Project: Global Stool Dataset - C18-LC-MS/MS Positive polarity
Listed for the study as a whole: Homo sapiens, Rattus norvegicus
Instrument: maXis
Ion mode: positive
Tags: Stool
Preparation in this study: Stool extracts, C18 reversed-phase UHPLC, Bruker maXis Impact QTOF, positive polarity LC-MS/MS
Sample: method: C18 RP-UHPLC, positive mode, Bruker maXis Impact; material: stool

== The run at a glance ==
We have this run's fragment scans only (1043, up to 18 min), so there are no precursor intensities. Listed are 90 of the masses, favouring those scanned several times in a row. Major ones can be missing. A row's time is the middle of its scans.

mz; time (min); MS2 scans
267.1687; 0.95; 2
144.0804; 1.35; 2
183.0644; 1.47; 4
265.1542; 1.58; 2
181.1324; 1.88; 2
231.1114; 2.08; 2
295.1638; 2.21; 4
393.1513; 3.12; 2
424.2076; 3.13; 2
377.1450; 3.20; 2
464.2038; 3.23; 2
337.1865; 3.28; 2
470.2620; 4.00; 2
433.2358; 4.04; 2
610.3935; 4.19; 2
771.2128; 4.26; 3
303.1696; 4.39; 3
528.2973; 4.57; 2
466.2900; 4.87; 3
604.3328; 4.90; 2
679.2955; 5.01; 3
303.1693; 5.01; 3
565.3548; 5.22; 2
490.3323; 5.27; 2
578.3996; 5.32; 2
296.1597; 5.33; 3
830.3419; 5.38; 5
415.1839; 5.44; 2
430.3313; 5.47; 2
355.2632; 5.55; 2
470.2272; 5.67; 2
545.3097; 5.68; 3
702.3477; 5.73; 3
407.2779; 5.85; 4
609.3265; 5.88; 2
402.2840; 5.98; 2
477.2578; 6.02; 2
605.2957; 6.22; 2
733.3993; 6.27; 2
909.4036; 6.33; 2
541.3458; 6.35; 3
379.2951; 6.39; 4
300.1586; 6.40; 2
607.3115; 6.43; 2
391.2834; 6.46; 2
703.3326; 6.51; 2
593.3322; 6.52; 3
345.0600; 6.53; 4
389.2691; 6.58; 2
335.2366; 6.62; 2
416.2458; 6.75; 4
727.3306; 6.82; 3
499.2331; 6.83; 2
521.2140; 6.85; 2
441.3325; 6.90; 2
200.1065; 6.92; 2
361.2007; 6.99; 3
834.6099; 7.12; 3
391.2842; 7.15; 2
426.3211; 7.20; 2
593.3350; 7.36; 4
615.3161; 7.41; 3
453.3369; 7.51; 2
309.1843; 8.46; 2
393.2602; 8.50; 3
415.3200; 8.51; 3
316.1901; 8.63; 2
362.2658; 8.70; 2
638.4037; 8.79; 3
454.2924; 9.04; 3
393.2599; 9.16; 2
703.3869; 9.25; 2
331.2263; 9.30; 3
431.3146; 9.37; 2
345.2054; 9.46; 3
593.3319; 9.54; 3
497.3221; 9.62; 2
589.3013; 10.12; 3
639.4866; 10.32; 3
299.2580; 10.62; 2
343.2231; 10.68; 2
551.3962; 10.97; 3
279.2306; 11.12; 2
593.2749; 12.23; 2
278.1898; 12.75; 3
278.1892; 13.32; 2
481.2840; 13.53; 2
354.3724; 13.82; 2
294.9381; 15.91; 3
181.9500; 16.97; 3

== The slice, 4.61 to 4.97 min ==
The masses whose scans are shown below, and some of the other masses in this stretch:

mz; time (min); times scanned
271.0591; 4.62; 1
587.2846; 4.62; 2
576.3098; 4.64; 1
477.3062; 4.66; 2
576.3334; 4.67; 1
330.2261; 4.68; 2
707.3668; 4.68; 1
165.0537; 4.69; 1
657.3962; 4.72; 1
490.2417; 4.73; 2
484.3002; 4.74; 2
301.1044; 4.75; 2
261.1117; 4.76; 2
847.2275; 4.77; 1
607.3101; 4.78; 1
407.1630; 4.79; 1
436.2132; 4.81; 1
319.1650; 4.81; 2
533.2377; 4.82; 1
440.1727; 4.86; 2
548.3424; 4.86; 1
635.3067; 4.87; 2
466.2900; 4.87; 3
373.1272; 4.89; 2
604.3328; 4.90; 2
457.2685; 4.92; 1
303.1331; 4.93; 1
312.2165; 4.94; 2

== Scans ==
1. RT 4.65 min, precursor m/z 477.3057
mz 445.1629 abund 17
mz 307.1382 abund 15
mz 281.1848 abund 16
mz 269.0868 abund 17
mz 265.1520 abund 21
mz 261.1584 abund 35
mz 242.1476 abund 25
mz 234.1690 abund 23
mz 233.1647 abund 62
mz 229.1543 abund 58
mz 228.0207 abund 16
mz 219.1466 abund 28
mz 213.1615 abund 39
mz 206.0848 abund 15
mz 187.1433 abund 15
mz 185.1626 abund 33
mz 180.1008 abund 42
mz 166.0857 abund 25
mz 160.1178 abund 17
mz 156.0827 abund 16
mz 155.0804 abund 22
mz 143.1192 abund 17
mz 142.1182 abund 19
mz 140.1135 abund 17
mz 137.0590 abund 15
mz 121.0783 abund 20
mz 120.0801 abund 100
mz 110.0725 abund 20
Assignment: By mass alone: 120.0801 C8H10N+. Commonly read as 120.0801 (phenylalanine immonium), though other structures fit. No formula scored well. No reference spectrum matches.

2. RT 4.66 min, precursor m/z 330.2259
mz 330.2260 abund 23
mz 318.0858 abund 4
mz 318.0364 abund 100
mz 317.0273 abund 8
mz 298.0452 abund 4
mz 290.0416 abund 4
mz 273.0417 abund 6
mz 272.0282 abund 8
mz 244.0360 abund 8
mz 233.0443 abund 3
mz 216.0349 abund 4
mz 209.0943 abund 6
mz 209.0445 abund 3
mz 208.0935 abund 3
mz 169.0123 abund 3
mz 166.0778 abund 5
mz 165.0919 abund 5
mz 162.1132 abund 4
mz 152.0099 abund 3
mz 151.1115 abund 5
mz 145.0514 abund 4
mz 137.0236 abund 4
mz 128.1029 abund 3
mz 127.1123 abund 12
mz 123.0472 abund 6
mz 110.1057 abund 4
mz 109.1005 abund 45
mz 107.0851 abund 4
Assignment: By mass alone: 127.1123 C8H15O+, 109.1005 C8H13+. No formula scored well. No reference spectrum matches.

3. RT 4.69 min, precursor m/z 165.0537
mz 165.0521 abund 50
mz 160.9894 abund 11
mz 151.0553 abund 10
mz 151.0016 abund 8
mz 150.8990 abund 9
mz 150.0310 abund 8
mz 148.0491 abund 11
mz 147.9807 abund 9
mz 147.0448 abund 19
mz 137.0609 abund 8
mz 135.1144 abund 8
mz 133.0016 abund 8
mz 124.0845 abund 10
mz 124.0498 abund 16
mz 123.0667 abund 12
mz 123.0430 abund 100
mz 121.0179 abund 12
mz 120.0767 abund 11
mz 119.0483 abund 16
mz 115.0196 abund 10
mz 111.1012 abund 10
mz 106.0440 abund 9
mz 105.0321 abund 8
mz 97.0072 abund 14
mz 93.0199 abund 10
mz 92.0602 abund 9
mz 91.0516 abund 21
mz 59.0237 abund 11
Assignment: The ion is C9H9O3+.

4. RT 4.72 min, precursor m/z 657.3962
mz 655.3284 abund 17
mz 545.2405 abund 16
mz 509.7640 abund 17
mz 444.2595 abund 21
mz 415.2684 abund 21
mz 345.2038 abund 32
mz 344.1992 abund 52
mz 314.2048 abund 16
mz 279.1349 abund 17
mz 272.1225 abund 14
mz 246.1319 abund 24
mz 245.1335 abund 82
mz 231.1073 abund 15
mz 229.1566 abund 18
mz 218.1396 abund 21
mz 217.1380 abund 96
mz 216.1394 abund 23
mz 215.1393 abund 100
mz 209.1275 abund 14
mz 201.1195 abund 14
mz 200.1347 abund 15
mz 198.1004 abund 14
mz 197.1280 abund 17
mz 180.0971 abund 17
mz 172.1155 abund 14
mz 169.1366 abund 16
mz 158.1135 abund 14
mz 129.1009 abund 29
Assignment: Tentative composition C34H53N6O7+.
Assigned peaks: 129.1009 C6H13N2O+; 180.0971 C5H14N3O4+; 197.1280 C10H17N2O2+; 198.1004 C12H12N3+; 209.1275 C11H17N2O2+; 215.1393 C10H19N2O3+; 229.1566 C16H21O+; 231.1073 C8H15N4O4+; 245.1335 C8H17N6O3+; 246.1319 C11H20NO5+; 272.1225 C11H18N3O5+; 314.2048 C15H28N3O4+; 344.1992 C24H26NO+; 444.2595 C23H34N5O4+

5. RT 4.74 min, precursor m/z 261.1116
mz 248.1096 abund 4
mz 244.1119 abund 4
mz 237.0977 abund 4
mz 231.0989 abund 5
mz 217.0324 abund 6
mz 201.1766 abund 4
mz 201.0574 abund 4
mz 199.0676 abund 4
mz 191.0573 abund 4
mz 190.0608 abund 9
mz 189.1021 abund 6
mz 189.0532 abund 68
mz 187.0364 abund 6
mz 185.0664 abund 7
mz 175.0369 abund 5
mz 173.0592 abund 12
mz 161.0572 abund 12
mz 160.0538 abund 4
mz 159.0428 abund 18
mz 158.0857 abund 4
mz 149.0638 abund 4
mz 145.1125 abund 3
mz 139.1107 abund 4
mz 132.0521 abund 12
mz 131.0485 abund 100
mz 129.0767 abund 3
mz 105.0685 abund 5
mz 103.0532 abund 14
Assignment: The ion is C15H17O4+.
Assigned peaks: 103.0532 C8H7+; 105.0685 C8H9+; 131.0485 C9H7O+; 159.0428 C10H7O2+; 173.0592 C11H9O2+ (C4H8O2 lost); 189.0532 C11H9O3+ (C4H8O lost); 231.0989 C14H15O3+ (CH2O lost)

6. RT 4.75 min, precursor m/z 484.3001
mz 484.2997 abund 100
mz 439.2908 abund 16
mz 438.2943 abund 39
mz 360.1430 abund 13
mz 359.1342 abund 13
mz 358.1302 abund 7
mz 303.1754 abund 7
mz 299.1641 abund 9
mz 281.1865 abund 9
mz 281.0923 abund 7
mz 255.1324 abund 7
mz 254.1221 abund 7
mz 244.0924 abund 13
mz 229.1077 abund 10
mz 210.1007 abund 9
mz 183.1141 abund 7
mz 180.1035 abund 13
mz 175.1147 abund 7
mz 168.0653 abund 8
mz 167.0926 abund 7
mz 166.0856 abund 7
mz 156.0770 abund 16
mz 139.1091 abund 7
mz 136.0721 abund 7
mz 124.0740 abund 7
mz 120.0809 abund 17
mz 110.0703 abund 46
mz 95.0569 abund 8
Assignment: Precursor loses CH2O2 to 438.2943. By mass alone: 168.0653 C8H10NO3+, 120.0809 C8H10N+, 110.0703 C5H8N3+. Commonly read as 120.0809 (phenylalanine immonium), 110.0703 (histidine immonium), though other structures fit. No formula scored well. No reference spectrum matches.

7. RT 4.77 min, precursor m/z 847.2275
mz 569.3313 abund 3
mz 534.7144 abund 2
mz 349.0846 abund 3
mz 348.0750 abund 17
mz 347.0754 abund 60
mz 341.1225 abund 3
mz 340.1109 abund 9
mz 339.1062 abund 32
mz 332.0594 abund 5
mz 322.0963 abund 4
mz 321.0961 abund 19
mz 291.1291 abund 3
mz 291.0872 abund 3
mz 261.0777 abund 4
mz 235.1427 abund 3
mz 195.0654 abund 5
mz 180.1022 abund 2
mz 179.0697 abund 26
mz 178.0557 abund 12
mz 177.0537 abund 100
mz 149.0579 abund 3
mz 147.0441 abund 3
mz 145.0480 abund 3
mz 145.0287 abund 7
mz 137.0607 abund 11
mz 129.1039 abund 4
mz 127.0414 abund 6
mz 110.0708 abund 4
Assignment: The ion is C39H43O21+.
Assigned peaks: 145.0287 C9H5O2+; 177.0537 C10H9O3+; 179.0697 C10H11O3+; 195.0654 C10H11O4+; 321.0961 C16H17O7+; 339.1062 C16H19O8+; 347.0754 C17H15O8+

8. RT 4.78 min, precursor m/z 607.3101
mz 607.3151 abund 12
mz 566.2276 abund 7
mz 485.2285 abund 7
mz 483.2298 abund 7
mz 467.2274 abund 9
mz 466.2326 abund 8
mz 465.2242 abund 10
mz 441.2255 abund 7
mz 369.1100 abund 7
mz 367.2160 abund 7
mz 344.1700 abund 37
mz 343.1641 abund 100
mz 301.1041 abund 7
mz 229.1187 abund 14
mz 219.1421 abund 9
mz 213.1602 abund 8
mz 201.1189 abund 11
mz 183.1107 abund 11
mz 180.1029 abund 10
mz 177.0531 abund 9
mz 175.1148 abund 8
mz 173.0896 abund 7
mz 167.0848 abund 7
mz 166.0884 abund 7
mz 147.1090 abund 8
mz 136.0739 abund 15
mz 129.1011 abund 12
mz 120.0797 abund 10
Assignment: Tentative composition C33H43N4O7+. This scan alone may not settle the call.
Assigned peaks: 120.0797 C8H10N+; 129.1011 C6H13N2O+; 136.0739 C6H8N4+•; 167.0848 C13H11+; 177.0531 C10H9O3+; 183.1107 C9H15N2O2+; 213.1602 C11H21N2O2+; 229.1187 C10H17N2O4+; 343.1641 C19H23N2O4+; 465.2242 C28H33O6+; 607.3151 C33H43N4O7+ precursor

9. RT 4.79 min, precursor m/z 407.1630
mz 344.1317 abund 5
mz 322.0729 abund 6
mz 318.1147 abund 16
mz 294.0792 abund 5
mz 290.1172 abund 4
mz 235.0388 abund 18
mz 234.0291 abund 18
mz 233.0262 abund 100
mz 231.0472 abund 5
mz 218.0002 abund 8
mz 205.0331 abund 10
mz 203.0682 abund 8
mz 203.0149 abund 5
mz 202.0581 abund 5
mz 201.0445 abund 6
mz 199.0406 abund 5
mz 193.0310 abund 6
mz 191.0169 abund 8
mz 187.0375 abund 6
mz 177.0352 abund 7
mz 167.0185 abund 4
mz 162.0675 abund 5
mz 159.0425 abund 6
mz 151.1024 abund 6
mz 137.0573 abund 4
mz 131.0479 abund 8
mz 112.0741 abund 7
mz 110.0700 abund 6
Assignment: Ion C20H27N2O5S+, likely [M+H]+ of C20H26N2O5S; structure open.
Assigned peaks: 112.0741 C6H10NO+; 131.0479 C9H7O+; 159.0425 C10H7O2+; 177.0352 C10H9OS+; 193.0310 C10H9O2S+; 199.0406 C9H11O3S+; 203.0149 C11H7O2S+; 203.0682 C12H11O3+; 231.0472 C13H11O2S+; 233.0262 C12H9O3S+; 235.0388 C7H11N2O5S+; 290.1172 C19H16NO2+; 294.0792 C14H16NO4S+; 318.1147 C17H20NO3S+ (C3H7NO2 lost); 322.0729 C15H16NO5S+ (C5H11N lost); 344.1317 C19H22NO3S+ (CH5NO2 lost)

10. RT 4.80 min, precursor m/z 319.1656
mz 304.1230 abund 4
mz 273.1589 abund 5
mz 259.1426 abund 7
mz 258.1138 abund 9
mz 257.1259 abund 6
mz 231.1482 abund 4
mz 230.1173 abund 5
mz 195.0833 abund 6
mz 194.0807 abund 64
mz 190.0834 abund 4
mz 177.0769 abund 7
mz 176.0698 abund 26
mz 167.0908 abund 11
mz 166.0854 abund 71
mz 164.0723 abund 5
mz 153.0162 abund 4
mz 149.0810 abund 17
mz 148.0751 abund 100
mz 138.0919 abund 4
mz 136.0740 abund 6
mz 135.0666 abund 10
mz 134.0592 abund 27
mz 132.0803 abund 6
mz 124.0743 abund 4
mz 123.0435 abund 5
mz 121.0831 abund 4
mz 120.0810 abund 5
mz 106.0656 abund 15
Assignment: Ion C17H23N2O4+, likely [M+H]+ of C17H22N2O4; structure open.
Assigned peaks: 106.0656 C7H8N+; 120.0810 C8H10N+; 123.0435 C7H7O2+; 132.0803 C9H10N+; 134.0592 C8H8NO+; 136.0740 C8H10NO+; 138.0919 C8H12NO+; 148.0751 C9H10NO+; 166.0854 C9H12NO2+; 176.0698 C10H10NO2+; 194.0807 C10H12NO3+; 230.1173 C14H16NO2+ (C3H7NO2 lost); 257.1259 C15H17N2O2+ (C2H6O2 lost); 259.1426 C15H19N2O2+ (C2H4O2 lost); 273.1589 C16H21N2O2+ (CH2O2 lost)

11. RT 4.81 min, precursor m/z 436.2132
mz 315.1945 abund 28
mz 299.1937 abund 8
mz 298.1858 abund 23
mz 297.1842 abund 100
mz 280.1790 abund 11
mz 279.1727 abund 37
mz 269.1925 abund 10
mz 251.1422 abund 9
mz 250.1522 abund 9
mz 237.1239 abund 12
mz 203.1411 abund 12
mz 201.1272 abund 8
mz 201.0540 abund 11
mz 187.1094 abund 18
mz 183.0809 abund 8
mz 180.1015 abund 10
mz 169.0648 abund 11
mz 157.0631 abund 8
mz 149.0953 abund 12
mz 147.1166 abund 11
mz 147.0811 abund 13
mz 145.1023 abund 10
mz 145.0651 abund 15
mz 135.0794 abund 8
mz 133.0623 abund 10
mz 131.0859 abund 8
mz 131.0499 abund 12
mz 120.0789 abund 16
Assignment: Tentative composition C23H34NO5S+.
Assigned peaks: 131.0859 C10H11+; 135.0794 C9H11O+; 145.0651 C10H9O+; 147.1166 C11H15+; 149.0953 C10H13O+; 157.0631 C11H9O+; 169.0648 C12H9O+; 180.1015 C10H14NO2+; 183.0809 C13H11O+; 201.0540 C12H9O3+; 201.1272 C14H17O+; 203.1411 C14H19O+; 251.1422 C18H19O+; 269.1925 C16H29OS+; 279.1727 C20H23O+; 297.1842 C20H25O2+; 315.1945 C20H27O3+

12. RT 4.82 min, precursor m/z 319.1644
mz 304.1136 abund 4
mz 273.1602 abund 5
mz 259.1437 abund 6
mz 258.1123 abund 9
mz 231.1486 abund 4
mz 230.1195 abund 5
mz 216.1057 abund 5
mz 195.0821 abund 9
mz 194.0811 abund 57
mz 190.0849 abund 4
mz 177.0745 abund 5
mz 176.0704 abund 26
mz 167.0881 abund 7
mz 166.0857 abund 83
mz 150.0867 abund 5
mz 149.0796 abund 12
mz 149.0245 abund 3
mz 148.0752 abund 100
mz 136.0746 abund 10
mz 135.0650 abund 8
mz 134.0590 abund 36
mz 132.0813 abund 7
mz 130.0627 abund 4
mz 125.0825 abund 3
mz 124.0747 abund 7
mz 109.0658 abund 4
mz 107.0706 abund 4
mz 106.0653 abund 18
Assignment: Ion C17H23N2O4+, likely [M+H]+ of C17H22N2O4; structure open.
Assigned peaks: 106.0653 C7H8N+; 124.0747 C7H10NO+; 132.0813 C9H10N+; 134.0590 C8H8NO+; 136.0746 C8H10NO+; 148.0752 C9H10NO+; 166.0857 C9H12NO2+; 176.0704 C10H10NO2+; 194.0811 C10H12NO3+; 258.1123 C15H16NO3+ (C2H7NO lost); 259.1437 C15H19N2O2+ (C2H4O2 lost); 273.1602 C16H21N2O2+ (CH2O2 lost)

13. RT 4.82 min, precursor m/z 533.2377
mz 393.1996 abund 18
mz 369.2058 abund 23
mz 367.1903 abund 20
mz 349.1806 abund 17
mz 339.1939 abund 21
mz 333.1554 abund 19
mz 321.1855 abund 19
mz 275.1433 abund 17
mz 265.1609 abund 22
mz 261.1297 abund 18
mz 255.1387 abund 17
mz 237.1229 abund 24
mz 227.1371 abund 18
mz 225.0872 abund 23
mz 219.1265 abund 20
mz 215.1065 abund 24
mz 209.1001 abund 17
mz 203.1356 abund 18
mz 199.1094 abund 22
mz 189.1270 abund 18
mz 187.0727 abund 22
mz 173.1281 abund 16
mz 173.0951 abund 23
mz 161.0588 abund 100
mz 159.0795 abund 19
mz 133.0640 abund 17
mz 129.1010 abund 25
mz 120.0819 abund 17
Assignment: No formula scored well. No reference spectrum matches.

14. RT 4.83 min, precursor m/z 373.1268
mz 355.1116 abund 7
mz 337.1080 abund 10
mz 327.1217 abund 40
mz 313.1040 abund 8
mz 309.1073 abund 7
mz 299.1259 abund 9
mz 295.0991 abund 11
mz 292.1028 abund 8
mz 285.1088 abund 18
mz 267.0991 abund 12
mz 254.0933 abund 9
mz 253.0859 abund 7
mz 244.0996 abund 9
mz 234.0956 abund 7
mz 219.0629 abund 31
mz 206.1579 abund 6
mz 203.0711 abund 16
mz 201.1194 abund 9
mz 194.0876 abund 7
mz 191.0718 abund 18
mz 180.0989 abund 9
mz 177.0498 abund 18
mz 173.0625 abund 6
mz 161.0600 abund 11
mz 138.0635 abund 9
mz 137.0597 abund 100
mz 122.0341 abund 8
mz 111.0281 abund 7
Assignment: Ion C20H21O7+, likely [M+H]+ of C20H20O7; structure open.
Assigned peaks: 111.0281 C2H7O5+; 137.0597 C8H9O2+; 161.0600 C10H9O2+; 219.0629 C12H11O4+; 253.0859 C16H13O3+; 267.0991 C17H15O3+; 285.1088 C17H17O4+ (C3H4O3 lost); 299.1259 C18H19O4+ (C2H2O3 lost); 313.1040 C18H17O5+ (C2H4O2 lost); 327.1217 C19H19O5+ (CH2O2 lost); 337.1080 C20H17O5+ (2 H2O lost)

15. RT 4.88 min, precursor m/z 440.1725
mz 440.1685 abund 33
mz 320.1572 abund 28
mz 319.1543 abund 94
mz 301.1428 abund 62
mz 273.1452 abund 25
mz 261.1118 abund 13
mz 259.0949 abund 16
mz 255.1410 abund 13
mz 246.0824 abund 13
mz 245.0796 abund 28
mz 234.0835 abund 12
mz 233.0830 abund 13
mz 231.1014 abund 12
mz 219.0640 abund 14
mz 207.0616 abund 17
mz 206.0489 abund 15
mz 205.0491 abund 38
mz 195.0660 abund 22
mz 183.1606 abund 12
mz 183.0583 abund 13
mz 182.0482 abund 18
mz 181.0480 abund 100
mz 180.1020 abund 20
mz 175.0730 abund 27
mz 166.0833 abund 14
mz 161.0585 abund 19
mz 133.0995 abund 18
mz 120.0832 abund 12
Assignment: Tentative composition C21H30NO7S+.
Assigned peaks: 120.0832 C5H14NS+; 133.0995 C10H13+; 161.0585 C10H9O2+; 180.1020 C10H14NO2+; 181.0480 C9H9O4+; 182.0482 C5H12NO4S+; 195.0660 C13H9NO+•; 205.0491 C11H9O4+; 219.0640 C12H11O4+; 231.1014 C14H15O3+; 233.0830 C10H17O4S+; 245.0796 C14H13O4+; 259.0949 C15H15O4+; 261.1118 C15H17O4+; 301.1428 C18H21O4+; 440.1685 C21H30NO7S+ precursor

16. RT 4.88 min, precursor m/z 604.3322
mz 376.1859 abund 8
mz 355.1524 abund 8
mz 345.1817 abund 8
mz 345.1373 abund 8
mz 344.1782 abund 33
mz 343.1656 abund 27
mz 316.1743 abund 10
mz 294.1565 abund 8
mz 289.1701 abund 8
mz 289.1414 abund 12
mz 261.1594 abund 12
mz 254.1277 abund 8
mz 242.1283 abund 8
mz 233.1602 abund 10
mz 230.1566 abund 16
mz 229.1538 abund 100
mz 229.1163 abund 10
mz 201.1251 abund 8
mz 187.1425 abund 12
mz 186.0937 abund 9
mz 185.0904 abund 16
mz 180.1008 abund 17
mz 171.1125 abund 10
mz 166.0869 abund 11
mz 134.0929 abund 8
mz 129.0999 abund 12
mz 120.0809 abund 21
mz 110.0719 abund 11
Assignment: Tentative composition C30H46N5O8+.
Structure candidates for C30H45N5O8 [M+H]+, most likely first: 11% CCC(C)C(NC(=O)C1CCCN1C(=O)C(CC(=O)O)NC(=O)C(NC(=O)C(N)Cc1ccccc1)C(C)CC)C(=O)O (in silico); 89% other
Assigned peaks: 120.0809 C8H10N+; 171.1125 C8H15N2O2+; 180.1008 C10H14NO2+; 185.0904 C8H13N2O3+; 187.1425 C9H19N2O2+; 229.1163 C10H17N2O4+; 229.1538 C11H21N2O3+; 233.1602 C9H21N4O3+; 242.1283 C14H16N3O+; 254.1277 C15H16N3O+; 261.1594 C15H21N2O2+; 289.1701 C20H21N2+; 343.1656 C19H23N2O4+; 345.1373 C13H21N4O7+; 355.1524 C21H23O5+; 376.1859 C19H26N3O5+

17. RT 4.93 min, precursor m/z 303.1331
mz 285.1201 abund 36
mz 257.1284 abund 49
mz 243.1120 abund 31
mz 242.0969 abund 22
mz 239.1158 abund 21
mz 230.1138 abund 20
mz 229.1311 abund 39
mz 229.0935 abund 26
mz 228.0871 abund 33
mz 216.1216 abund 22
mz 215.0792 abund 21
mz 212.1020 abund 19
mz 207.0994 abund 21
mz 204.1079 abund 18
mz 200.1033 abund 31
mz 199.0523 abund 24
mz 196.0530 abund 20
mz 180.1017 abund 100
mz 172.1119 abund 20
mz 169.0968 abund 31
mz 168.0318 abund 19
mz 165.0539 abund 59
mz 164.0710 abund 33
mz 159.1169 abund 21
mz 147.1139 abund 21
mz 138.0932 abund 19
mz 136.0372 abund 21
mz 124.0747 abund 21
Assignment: Tentative composition C16H19N2O4+.
Assigned peaks: 124.0747 C7H10NO+; 159.1169 C12H15+; 164.0710 C9H10NO2+; 165.0539 C9H9O3+; 169.0968 C8H13N2O2+; 172.1119 C12H14N+; 180.1017 C10H14NO2+; 207.0994 C12H15O3+ (C4H4N2O lost); 212.1020 C11H16O4+•; 215.0792 C12H11N2O2+ (C4H8O2 lost); 228.0871 C13H12N2O2+•; 229.1311 C14H17N2O+ (C2H2O3 lost); 239.1158 C15H15N2O+ (CH2O2 + H2O lost); 243.1120 C14H15N2O2+ (C2H4O2 lost); 257.1284 C15H17N2O2+ (CH2O2 lost); 285.1201 C16H17N2O3+ (H2O lost)

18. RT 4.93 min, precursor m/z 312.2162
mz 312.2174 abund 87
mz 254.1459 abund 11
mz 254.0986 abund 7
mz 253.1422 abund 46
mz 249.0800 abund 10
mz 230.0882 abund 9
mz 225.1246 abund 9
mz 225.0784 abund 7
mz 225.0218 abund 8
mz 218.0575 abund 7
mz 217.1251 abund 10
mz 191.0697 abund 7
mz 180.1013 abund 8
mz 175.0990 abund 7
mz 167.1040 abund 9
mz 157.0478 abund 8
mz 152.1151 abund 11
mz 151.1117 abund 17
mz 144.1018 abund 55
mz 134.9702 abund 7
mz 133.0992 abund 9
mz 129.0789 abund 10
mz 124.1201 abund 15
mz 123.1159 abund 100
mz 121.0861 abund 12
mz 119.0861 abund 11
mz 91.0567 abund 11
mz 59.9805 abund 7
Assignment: Tentative composition C17H30NO4+.
Assigned peaks: 119.0861 C9H11+; 121.0861 C5H13O3+; 123.1159 C9H15+; 144.1018 C7H14NO2+; 151.1117 C10H15O+; 157.0478 C7H9O4+; 180.1013 C10H14NO2+; 253.1422 C14H21O4+ (C3H9N lost); 312.2174 C17H30NO4+ precursor

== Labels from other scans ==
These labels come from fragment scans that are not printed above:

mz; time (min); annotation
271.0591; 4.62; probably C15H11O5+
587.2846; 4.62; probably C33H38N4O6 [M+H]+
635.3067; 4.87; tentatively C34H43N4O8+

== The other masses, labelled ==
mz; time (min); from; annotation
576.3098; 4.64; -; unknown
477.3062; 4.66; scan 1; unknown
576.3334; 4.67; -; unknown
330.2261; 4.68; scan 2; unknown
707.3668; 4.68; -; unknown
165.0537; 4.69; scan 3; probably C9H9O3+
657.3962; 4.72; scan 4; tentatively C34H53N6O7+
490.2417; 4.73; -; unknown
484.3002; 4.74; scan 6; unknown
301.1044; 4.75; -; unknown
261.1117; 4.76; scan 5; C15H17O4+
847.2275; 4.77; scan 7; C39H43O21+
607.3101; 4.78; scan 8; tentatively C33H43N4O7+
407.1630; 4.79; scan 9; probably C20H26N2O5S [M+H]+
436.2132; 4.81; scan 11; tentatively C23H34NO5S+
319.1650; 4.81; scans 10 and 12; probably C17H22N2O4 [M+H]+
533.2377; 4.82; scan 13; unknown
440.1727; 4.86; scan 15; tentatively C21H30NO7S+
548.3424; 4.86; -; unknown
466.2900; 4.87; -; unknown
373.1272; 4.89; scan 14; probably C20H20O7 [M+H]+
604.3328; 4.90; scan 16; tentatively C30H46N5O8+
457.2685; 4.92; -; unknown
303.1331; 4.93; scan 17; tentatively C16H19N2O4+
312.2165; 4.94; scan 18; tentatively C17H30NO4+